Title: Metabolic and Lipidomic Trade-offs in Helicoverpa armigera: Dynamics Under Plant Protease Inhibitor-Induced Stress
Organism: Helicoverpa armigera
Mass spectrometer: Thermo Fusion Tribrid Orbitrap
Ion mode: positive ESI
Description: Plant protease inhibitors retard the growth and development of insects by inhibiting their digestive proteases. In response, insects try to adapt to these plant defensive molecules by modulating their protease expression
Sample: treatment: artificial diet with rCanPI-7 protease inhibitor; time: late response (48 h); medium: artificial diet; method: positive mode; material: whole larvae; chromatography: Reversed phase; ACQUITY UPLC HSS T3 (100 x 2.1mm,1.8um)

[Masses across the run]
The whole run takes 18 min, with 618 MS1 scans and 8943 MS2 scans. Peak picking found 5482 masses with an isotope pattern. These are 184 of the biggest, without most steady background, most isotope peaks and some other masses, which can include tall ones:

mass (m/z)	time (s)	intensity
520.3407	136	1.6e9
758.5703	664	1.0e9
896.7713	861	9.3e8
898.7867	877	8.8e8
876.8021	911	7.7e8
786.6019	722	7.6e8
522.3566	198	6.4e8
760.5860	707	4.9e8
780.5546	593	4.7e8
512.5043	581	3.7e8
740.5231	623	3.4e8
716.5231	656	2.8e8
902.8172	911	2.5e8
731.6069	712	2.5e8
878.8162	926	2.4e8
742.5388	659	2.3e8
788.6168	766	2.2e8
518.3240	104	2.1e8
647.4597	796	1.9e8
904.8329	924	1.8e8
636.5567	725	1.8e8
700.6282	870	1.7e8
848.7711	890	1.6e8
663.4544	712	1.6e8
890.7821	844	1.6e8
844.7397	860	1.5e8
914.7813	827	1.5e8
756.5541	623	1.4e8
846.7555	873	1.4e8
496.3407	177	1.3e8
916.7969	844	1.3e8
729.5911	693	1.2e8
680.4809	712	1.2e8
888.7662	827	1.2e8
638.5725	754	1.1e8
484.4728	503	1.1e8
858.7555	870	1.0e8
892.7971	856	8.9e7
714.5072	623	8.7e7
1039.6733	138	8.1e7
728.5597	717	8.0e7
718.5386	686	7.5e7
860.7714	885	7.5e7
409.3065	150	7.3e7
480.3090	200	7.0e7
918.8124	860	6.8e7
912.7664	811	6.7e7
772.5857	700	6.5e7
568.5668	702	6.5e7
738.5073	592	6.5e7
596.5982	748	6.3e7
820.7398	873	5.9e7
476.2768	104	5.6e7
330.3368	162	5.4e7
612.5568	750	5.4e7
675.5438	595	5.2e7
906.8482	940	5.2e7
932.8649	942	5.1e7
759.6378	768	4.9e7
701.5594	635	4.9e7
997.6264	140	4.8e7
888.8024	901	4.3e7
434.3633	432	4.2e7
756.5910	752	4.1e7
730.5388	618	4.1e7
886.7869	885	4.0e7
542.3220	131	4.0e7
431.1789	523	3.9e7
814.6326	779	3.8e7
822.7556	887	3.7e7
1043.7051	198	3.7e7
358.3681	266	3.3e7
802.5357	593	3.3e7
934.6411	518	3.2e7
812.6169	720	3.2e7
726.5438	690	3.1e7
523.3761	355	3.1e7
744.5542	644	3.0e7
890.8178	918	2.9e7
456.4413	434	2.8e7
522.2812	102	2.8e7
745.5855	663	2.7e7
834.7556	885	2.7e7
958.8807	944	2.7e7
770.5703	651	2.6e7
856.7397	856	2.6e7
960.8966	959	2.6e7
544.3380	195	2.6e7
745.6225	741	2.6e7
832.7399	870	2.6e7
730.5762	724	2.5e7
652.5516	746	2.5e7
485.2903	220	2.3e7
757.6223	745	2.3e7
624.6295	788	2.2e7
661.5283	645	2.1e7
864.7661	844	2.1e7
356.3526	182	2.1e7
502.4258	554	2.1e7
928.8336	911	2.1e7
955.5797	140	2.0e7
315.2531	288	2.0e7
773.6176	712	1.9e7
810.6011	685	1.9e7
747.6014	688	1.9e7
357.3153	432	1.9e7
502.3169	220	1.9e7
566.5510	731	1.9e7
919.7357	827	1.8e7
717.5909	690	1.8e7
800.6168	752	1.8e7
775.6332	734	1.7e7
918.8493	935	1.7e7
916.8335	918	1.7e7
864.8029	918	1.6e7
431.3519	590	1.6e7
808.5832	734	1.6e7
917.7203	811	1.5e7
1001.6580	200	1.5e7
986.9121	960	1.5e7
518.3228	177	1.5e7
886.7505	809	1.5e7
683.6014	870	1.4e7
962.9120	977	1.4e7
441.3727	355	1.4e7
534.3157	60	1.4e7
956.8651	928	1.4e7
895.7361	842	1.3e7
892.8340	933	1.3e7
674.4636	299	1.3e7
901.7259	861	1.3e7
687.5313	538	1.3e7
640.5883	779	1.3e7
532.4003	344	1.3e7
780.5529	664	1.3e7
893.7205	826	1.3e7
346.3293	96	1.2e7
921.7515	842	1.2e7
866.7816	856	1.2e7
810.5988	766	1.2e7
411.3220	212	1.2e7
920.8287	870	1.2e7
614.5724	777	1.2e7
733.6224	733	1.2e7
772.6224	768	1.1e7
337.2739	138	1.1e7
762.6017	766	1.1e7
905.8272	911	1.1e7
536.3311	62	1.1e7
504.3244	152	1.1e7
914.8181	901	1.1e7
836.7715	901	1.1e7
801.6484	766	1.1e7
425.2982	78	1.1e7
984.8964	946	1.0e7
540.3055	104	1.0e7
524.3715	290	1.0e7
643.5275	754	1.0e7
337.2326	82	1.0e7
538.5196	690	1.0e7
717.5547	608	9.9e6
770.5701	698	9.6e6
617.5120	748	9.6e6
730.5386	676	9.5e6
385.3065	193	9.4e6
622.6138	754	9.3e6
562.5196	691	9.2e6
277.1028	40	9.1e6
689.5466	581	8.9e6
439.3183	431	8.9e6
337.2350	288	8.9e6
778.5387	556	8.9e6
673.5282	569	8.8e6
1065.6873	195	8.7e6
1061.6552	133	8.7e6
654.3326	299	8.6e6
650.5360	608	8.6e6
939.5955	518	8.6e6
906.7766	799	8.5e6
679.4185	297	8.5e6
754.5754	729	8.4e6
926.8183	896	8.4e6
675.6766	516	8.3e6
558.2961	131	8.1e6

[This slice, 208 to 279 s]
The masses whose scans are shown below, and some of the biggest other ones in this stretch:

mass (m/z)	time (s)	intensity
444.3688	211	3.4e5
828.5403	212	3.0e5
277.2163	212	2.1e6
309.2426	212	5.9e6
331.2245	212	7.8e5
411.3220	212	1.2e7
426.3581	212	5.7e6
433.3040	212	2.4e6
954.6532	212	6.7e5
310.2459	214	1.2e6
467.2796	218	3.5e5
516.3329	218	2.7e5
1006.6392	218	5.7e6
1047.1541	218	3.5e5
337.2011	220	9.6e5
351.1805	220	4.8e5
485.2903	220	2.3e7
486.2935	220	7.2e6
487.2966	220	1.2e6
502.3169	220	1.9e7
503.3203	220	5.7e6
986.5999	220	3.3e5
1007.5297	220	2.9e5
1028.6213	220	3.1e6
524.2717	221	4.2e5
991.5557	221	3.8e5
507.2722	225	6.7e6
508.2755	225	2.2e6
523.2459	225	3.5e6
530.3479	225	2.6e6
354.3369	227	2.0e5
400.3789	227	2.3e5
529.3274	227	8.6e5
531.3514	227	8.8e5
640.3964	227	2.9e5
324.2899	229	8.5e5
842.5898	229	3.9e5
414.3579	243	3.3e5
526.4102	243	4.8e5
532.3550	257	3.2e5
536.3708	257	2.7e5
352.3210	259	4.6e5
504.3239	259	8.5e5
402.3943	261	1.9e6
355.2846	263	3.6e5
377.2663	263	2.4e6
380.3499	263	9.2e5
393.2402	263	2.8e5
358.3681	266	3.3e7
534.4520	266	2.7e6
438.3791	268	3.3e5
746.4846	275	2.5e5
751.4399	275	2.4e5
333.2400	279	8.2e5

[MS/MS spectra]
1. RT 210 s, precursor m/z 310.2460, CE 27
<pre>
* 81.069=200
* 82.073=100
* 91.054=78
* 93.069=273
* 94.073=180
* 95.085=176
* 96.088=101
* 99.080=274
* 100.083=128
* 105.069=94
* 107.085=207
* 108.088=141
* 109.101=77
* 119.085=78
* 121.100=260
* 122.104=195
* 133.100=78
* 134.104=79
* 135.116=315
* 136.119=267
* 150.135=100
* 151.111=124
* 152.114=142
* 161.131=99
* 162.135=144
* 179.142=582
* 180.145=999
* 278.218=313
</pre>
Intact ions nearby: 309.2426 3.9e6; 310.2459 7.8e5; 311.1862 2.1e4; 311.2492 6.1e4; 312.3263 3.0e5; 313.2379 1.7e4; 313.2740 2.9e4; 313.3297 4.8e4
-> Composition C19H33O3+; not identified further. What was isolated is the M+1 isotope of that ion.

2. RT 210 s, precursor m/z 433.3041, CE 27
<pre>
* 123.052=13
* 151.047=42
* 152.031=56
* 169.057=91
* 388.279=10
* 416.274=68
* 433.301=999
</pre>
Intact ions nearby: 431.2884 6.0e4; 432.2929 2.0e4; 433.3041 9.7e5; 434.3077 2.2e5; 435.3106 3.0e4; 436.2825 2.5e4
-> Probably FA 18:1 amide of glutamine, C23H42N2O4, as [M+Na]+.
Peak formulas, by exact mass: 123.052 C4H8N2NaO+; 151.047 C5H8N2NaO2+; 152.031 C5H7NNaO3+; 169.057 C5H10N2NaO3+; 388.279 C22H39NNaO3+ (CH3NO lost); 416.274 C23H39NNaO4+ (NH3 lost); 433.301 C23H42N2NaO4+ (precursor)

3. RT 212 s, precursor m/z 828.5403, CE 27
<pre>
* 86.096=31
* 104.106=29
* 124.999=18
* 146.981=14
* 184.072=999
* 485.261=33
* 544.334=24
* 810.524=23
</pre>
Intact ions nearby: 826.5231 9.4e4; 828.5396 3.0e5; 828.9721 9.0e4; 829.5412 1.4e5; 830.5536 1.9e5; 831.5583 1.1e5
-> Probably PC 36:5;O3, C44H78NO11P, as [M+H]+.
Peak formulas, by exact mass: 184.072 C5H15NO4P+

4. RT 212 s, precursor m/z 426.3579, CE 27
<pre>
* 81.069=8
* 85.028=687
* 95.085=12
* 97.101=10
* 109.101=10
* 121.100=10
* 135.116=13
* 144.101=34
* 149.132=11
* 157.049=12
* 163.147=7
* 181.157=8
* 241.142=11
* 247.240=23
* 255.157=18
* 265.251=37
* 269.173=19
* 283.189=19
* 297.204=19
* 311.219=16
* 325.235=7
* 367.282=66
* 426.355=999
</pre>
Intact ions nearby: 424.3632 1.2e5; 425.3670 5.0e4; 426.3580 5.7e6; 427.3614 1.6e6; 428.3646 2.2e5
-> C25H47NO4, seen as [M+H]+: CAR 18:1. (acylcarnitine).
Peak formulas, by exact mass: 85.028 C4H5O2+; 95.085 C7H11+; 109.101 C8H13+; 135.116 C10H15+; 144.101 C7H14NO2+; 241.142 C13H21O4+ (C12H27N lost); 247.240 C18H31+ (C7H17NO4 lost); 255.157 C14H23O4+ (C11H25N lost); 265.251 C18H33O+ (C7H15NO3 lost); 269.173 C15H25O4+ (C10H23N lost); 283.189 C16H27O4+ (C9H21N lost); 311.219 C18H31O4+ (C7H17N lost); 367.282 C22H39O4+ (C3H9N lost); 426.355 C25H48NO4+ (precursor)

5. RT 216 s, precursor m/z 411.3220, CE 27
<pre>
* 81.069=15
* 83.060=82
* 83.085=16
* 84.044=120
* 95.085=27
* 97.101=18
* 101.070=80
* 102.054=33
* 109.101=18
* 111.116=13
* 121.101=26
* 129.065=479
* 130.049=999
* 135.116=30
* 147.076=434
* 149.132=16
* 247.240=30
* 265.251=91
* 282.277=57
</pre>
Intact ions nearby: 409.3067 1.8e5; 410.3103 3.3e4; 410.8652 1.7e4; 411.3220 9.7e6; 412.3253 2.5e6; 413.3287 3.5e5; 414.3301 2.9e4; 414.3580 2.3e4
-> Elutes with scan 2, and the two masses fit one molecule, C23H42N2O4, as [M+Na]+ there and [M+H]+ here. That would make the ion C23H43N2O4+.
Peak formulas, by exact mass: 83.060 C4H7N2+; 84.044 C4H6NO+; 101.070 C4H9N2O+; 129.065 C5H9N2O2+; 130.049 C5H8NO3+; 147.076 C5H11N2O3+; 265.251 C18H33O+ (C5H10N2O3 lost); 282.277 C18H36NO+ (C5H7NO3 lost)

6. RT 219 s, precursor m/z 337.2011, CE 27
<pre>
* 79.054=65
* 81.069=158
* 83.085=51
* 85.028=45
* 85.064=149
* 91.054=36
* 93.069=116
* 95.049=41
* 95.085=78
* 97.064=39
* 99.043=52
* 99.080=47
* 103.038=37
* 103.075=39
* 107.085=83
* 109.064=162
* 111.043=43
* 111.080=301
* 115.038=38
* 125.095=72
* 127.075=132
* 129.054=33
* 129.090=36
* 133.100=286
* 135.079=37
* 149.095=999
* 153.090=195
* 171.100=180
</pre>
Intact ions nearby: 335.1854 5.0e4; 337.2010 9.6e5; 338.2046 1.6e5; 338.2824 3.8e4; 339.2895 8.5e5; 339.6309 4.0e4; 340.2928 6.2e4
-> Composition C19H29O5+; not identified further. May be an in-source fragment.
Peak formulas, by exact mass: 79.054 C6H7+; 81.069 C6H9+; 83.085 C6H11+; 85.028 C4H5O2+; 85.064 C5H9O+; 93.069 C7H9+; 95.049 C6H7O+; 95.085 C7H11+; 99.043 C5H7O2+; 99.080 C6H11O+; 107.085 C8H11+; 109.064 C7H9O+; 111.043 C6H7O2+; 111.080 C7H11O+; 125.095 C8H13O+; 127.075 C7H11O2+; 133.100 C10H13+; 149.095 C10H13O+ (C9H16O4 lost); 153.090 C9H13O2+ (C10H16O3 lost); 171.100 C9H15O3+ (C10H14O2 lost)

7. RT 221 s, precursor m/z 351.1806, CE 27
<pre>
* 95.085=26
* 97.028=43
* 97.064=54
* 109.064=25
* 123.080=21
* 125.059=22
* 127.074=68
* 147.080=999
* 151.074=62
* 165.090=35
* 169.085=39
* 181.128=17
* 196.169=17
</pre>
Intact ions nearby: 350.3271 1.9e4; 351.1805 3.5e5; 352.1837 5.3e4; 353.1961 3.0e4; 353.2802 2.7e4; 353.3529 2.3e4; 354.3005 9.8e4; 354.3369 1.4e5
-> Composition C19H27O6+; not identified further.
Peak formulas, by exact mass: 97.028 C5H5O2+; 97.064 C6H9O+; 127.074 C7H11O2+; 147.080 C10H11O+; 151.074 C9H11O2+

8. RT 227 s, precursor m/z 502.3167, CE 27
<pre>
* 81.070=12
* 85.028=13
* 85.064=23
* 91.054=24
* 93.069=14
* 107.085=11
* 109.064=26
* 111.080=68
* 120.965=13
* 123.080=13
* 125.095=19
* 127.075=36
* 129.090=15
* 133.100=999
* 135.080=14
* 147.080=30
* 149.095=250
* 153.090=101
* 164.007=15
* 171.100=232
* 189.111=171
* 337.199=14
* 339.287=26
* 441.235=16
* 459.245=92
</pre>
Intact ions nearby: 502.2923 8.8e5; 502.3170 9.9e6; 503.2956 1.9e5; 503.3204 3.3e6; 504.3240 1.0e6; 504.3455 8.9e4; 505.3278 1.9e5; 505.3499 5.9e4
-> Level 3: C29H40O6 | [M+NH4]+ | CCCc1ccc(C2OC(C(O)CO)C3OC(c4ccc(CCC)cc4)OC(CCC)C3O2)cc1 or isomer. Compound class: Benzenoids > Benzene and substituted derivatives.
Peak formulas, by exact mass: 85.064 C5H9O+; 91.054 C7H7+; 109.064 C7H9O+; 133.100 C10H13+; 147.080 C10H11O+; 149.095 C10H13O+; 153.090 C9H13O2+; 171.100 C9H15O3+; 189.111 C9H17O4+

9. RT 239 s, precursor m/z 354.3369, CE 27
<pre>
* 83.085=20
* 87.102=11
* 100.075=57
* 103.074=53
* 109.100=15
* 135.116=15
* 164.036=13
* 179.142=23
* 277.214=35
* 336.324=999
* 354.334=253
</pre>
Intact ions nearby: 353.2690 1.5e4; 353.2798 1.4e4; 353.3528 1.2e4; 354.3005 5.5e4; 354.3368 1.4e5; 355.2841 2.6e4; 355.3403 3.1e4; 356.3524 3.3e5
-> C22H44NO2+; most likely C22H43NO2 as [M+H]+. No structure assigned.
Possible structures for C22H43NO2 [M+H]+ (probability): 4-[[(Z)-octadec-9-enyl]amino]butanoic acid, CCCCCCCCC=CCCCCCCCCNCCCC(=O)O 10%; not listed 90%
Peak formulas, by exact mass: 100.075 C5H10NO+; 103.074 C5H11O2+; 336.324 C22H42NO+ (H2O lost); 354.334 C22H44NO2+ (precursor)

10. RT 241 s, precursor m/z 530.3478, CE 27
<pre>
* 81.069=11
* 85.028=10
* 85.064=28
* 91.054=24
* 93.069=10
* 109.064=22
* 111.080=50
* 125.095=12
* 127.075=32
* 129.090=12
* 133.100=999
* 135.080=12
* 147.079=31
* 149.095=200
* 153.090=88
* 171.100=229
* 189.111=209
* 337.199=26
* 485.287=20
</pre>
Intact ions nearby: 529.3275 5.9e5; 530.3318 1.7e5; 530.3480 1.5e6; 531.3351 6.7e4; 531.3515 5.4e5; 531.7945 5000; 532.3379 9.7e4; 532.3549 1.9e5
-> Composition C31H48NO6+; not identified further. Class: Benzene and substituted derivatives.
Peak formulas, by exact mass: 111.080 C7H11O+; 133.100 C10H13+; 149.095 C10H13O+; 153.090 C9H13O2+; 171.100 C9H15O3+; 189.111 C9H17O4+

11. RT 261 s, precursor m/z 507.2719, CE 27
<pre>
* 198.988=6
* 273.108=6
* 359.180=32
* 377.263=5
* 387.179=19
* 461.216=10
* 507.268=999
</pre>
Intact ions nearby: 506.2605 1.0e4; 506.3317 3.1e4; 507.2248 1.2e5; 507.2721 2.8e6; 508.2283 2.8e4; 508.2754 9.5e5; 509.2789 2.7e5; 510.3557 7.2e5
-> [M+Na]+ of C29H40O6; best candidate, uncertain: CCCc1ccc(C2OC(C(O)CO)C3OC(c4ccc(CCC)cc4)OC(CCC)C3O2)cc1. A better scan would help confirm this.
Possible structures for C29H40O6 [M+Na]+ (probability): CCCc1ccc(C2OC(C(O)CO)C3OC(c4ccc(CCC)cc4)OC(CCC)C3O2)cc1 51%; not listed 49%
Peak formulas, by exact mass: 273.108 C14H18NaO4+; 359.180 C19H28NaO5+ (C10H12O lost); 387.179 C22H27O6+ (C7H13Na lost); 507.268 C29H40NaO6+ (precursor)

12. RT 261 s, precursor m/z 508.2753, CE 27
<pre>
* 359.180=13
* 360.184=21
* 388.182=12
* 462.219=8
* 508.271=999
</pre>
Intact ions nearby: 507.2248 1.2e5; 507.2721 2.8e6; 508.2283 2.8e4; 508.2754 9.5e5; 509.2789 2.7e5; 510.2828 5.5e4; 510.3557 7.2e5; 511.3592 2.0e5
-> [M+Na]+ of C29H40O6; best candidate, uncertain: CCCc1ccc(C2OC(C(O)CO)C3OC(c4ccc(CCC)cc4)OC(CCC)C3O2)cc1. What was isolated is the M+1 isotope of that ion.

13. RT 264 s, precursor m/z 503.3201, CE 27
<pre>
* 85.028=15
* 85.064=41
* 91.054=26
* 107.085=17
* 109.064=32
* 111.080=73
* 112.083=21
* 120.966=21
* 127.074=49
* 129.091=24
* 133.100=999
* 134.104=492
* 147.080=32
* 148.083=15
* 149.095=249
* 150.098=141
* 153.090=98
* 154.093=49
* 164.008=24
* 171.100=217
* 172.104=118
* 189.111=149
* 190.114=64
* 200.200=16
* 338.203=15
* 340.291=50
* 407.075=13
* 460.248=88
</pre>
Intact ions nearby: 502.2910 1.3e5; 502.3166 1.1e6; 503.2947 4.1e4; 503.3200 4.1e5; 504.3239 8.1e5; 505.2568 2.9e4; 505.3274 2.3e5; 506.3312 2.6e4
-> [M+NH4]+ of C29H40O6, probably CCCc1ccc(C2OC(C(O)CO)C3OC(c4ccc(CCC)cc4)OC(CCC)C3O2)cc1. Class: Benzene and substituted derivatives. What was isolated is the M+1 isotope of that ion.

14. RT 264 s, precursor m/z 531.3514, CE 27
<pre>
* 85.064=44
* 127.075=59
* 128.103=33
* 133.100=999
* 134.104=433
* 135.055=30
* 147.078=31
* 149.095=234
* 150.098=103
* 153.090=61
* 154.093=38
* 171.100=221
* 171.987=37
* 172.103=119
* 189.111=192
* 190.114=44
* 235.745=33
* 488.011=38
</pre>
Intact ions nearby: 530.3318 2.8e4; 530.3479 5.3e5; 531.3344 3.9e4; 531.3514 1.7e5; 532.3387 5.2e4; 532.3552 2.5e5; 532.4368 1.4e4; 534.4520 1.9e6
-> Best ion formula, uncertain: C31H48NO6+. What was isolated is the M+1 isotope of that ion.

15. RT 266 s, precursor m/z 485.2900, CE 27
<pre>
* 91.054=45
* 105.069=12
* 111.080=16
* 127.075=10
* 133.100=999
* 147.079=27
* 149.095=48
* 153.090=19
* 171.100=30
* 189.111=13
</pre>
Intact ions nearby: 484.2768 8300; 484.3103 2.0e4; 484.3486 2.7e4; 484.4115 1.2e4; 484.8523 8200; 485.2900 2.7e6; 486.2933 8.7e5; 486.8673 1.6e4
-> This mass peaks at the same time as that of scan 8, and together they fit one molecule, C29H40O6, as [M+NH4]+ there and [M+H]+ here. [M+H]+ of C29H40O6; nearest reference CCCc1ccc(C2OC(C(O)CO)C3OC(c4ccc(CCC)cc4)OC(CCC)C3O2)cc1, or a close isomer. (Benzene and substituted derivatives).
Peak formulas, by exact mass: 91.054 C7H7+; 105.069 C8H9+; 111.080 C7H11O+; 133.100 C10H13+; 147.079 C10H11O+; 149.095 C10H13O+; 153.090 C9H13O2+

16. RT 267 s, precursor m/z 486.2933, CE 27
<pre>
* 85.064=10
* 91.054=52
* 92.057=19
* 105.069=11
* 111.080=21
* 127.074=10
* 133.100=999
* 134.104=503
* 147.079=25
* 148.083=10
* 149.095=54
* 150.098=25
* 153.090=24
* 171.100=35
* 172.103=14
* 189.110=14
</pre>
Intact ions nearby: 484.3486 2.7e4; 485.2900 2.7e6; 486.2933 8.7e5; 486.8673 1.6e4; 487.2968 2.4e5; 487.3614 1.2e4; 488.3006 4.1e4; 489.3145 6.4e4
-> [M+H]+ of C29H40O6; best candidate, uncertain: CCCc1ccc(C2OC(C(O)CO)C3OC(c4ccc(CCC)cc4)OC(CCC)C3O2)cc1. Class: Benzene and substituted derivatives. What was isolated is the M+1 isotope of that ion.

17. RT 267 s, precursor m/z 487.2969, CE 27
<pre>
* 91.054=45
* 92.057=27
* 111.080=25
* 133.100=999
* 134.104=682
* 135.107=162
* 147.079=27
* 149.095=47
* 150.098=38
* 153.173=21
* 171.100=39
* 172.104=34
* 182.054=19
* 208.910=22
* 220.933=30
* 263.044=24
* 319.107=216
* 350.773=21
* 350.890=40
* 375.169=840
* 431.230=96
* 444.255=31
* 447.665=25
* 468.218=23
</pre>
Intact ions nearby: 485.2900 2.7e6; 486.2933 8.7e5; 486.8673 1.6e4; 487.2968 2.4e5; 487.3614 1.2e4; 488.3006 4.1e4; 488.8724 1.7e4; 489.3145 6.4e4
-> Best ion formula, uncertain: C29H41O6+. What was isolated is the M+2 isotope of that ion.

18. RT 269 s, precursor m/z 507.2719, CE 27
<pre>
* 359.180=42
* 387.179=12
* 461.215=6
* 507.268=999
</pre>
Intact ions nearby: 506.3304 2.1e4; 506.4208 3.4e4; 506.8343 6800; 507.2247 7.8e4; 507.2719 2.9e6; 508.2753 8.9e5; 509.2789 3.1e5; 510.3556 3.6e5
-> [M+Na]+ of C29H40O6; best candidate, uncertain: CCCc1ccc(C2OC(C(O)CO)C3OC(c4ccc(CCC)cc4)OC(CCC)C3O2)cc1. A better scan would help confirm this.
Possible structures for C29H40O6 [M+Na]+ (probability): CCCc1ccc(C2OC(C(O)CO)C3OC(c4ccc(CCC)cc4)OC(CCC)C3O2)cc1 51%; not listed 49%
Peak formulas, by exact mass: 359.180 C19H28NaO5+ (C10H12O lost); 387.179 C22H27O6+ (C7H13Na lost); 507.268 C29H40NaO6+ (precursor)

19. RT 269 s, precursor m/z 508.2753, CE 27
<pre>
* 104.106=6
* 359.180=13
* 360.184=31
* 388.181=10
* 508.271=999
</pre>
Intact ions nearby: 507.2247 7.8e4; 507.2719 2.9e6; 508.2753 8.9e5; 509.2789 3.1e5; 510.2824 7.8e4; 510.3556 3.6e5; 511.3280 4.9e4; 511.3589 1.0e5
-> [M+Na]+ of C29H40O6; best candidate, uncertain: CCCc1ccc(C2OC(C(O)CO)C3OC(c4ccc(CCC)cc4)OC(CCC)C3O2)cc1. What was isolated is the M+1 isotope of that ion.

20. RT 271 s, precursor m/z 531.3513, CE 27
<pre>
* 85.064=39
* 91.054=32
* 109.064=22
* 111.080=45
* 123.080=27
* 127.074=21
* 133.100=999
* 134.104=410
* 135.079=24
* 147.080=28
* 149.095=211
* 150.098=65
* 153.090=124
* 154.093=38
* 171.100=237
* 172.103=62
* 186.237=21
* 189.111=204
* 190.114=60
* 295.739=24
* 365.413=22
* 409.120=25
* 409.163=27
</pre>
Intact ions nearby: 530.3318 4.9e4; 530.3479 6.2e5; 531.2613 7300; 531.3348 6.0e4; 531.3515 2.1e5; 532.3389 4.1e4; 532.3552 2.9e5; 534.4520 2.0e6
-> Best ion formula, uncertain: C31H48NO6+. What was isolated is the M+1 isotope of that ion.

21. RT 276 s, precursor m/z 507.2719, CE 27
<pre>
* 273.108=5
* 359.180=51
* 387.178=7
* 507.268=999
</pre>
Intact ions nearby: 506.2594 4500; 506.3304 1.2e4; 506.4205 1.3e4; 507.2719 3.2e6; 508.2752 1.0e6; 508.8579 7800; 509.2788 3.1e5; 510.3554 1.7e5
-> [M+Na]+ of C29H40O6; best candidate, uncertain: CCCc1ccc(C2OC(C(O)CO)C3OC(c4ccc(CCC)cc4)OC(CCC)C3O2)cc1.
Possible structures for C29H40O6 [M+Na]+ (probability): CCCc1ccc(C2OC(C(O)CO)C3OC(c4ccc(CCC)cc4)OC(CCC)C3O2)cc1 55%; not listed 45%
Peak formulas, by exact mass: 273.108 C14H18NaO4+; 359.180 C19H28NaO5+ (C10H12O lost); 387.178 C22H27O6+ (C7H13Na lost); 507.268 C29H40NaO6+ (precursor)

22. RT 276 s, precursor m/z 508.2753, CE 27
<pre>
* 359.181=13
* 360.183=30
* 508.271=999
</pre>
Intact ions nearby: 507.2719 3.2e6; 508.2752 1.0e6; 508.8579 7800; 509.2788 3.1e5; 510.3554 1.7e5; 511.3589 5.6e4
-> [M+Na]+ of C29H40O6; best candidate, uncertain: CCCc1ccc(C2OC(C(O)CO)C3OC(c4ccc(CCC)cc4)OC(CCC)C3O2)cc1. What was isolated is the M+1 isotope of that ion.

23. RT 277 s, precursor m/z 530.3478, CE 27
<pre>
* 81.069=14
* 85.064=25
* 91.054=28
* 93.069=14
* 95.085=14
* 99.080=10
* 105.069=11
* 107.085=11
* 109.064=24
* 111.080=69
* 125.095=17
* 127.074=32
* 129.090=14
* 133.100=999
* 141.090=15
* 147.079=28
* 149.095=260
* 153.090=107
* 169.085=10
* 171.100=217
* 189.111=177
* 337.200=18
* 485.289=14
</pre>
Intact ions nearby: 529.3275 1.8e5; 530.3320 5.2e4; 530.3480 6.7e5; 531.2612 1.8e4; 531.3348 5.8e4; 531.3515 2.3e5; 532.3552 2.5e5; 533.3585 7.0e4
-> Composition C31H48NO6+; not identified further. Class: Benzene and substituted derivatives.
Peak formulas, by exact mass: 111.080 C7H11O+; 133.100 C10H13+; 149.095 C10H13O+; 153.090 C9H13O2+; 171.100 C9H15O3+; 189.111 C9H17O4+

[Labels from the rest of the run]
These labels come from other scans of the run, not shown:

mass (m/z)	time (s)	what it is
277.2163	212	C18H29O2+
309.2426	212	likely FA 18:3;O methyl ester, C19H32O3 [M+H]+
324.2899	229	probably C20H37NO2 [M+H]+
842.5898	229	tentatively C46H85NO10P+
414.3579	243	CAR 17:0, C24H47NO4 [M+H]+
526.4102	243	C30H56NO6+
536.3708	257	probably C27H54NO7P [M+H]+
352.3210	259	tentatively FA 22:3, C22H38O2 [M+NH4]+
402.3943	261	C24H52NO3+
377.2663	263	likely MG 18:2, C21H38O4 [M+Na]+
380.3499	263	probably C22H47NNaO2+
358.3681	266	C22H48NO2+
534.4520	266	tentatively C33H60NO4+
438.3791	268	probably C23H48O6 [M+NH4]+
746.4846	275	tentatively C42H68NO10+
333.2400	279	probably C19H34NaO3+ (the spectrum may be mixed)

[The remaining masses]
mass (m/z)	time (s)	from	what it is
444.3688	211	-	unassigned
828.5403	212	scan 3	likely PC 36:5;O3, C44H78NO11P [M+H]+
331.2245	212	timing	probably [M+Na]+ of the molecule that gives 309.2426 (likely FA 18:3;O methyl ester)
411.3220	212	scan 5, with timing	probably [M+H]+ of the molecule that gives 433.3040 (likely FA 18:1 amide of glutamine)
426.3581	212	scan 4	putatively CAR 18:1, C25H47NO4 [M+H]+
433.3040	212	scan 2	likely FA 18:1 amide of glutamine, C23H42N2O4 [M+Na]+
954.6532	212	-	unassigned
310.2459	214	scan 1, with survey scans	probably an isotope peak of 309.2426
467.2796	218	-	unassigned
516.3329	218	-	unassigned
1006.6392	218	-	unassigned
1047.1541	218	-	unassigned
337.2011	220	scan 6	C19H29O5+
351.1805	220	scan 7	C19H27O6+
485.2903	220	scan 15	tentatively CCCc1ccc(C2OC(C(O)CO)C3OC(c4ccc(CCC)cc4)OC(CCC)C3O2)cc1 or an isomer, C29H40O6 [M+H]+
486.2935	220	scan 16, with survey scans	probably an isotope peak of 485.2903
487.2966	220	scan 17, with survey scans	probably an isotope peak of 485.2903
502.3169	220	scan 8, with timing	probably [M+NH4]+ of the molecule that gives 485.2903 (C29H40O6)
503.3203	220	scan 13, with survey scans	probably an isotope peak of 502.3169
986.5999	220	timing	probably [2M+NH4]+ of the molecule that gives 485.2903 (C29H40O6)
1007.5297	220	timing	probably [2M+K]+ of the molecule that gives 485.2903 (C29H40O6)
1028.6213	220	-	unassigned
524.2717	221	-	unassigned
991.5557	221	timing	probably [2M+Na]+ of the molecule that gives 485.2903 (C29H40O6)
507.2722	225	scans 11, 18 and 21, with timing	probably [M+Na]+ of the molecule that gives 485.2903 (C29H40O6)
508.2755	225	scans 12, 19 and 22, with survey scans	probably an isotope peak of 507.2722
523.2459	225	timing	probably [M+K]+ of the molecule that gives 485.2903 (C29H40O6)
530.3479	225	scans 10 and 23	C31H48NO6+
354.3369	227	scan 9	probably C22H43NO2 [M+H]+
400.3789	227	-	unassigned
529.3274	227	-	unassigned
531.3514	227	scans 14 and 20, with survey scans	probably an isotope peak of 530.3479
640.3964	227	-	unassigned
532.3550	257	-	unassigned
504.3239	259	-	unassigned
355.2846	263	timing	probably [M+H]+ of the molecule that gives 377.2663 (likely MG 18:2)
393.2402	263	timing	probably [M+K]+ of the molecule that gives 377.2663 (likely MG 18:2)
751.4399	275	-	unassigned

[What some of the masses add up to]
- At 212 s, 2 masses probably come from one molecule, likely FA 18:1 amide of glutamine (C23H42N2O4): 433.3040 [M+Na]+ and 411.3220 [M+H]+.
- At 212 s, 2 masses probably come from one molecule, likely FA 18:3;O methyl ester (C19H32O3): 309.2426 [M+H]+ and 331.2245 [M+Na]+.
- At 220 s, 7 masses probably come from one molecule, tentatively CCCc1ccc(C2OC(C(O)CO)C3OC(c4ccc(CCC)cc4)OC(CCC)C3O2)cc1 or an isomer (C29H40O6): 485.2903 [M+H]+, 507.2722 [M+Na]+, 502.3169 [M+NH4]+, 523.2459 [M+K]+, 991.5557 [2M+Na]+, 986.5999 [2M+NH4]+ and 1007.5297 [2M+K]+.
- At 263 s, 3 masses probably come from one molecule, likely MG 18:2 (C21H38O4): 377.2663 [M+Na]+, 355.2846 [M+H]+ and 393.2402 [M+K]+.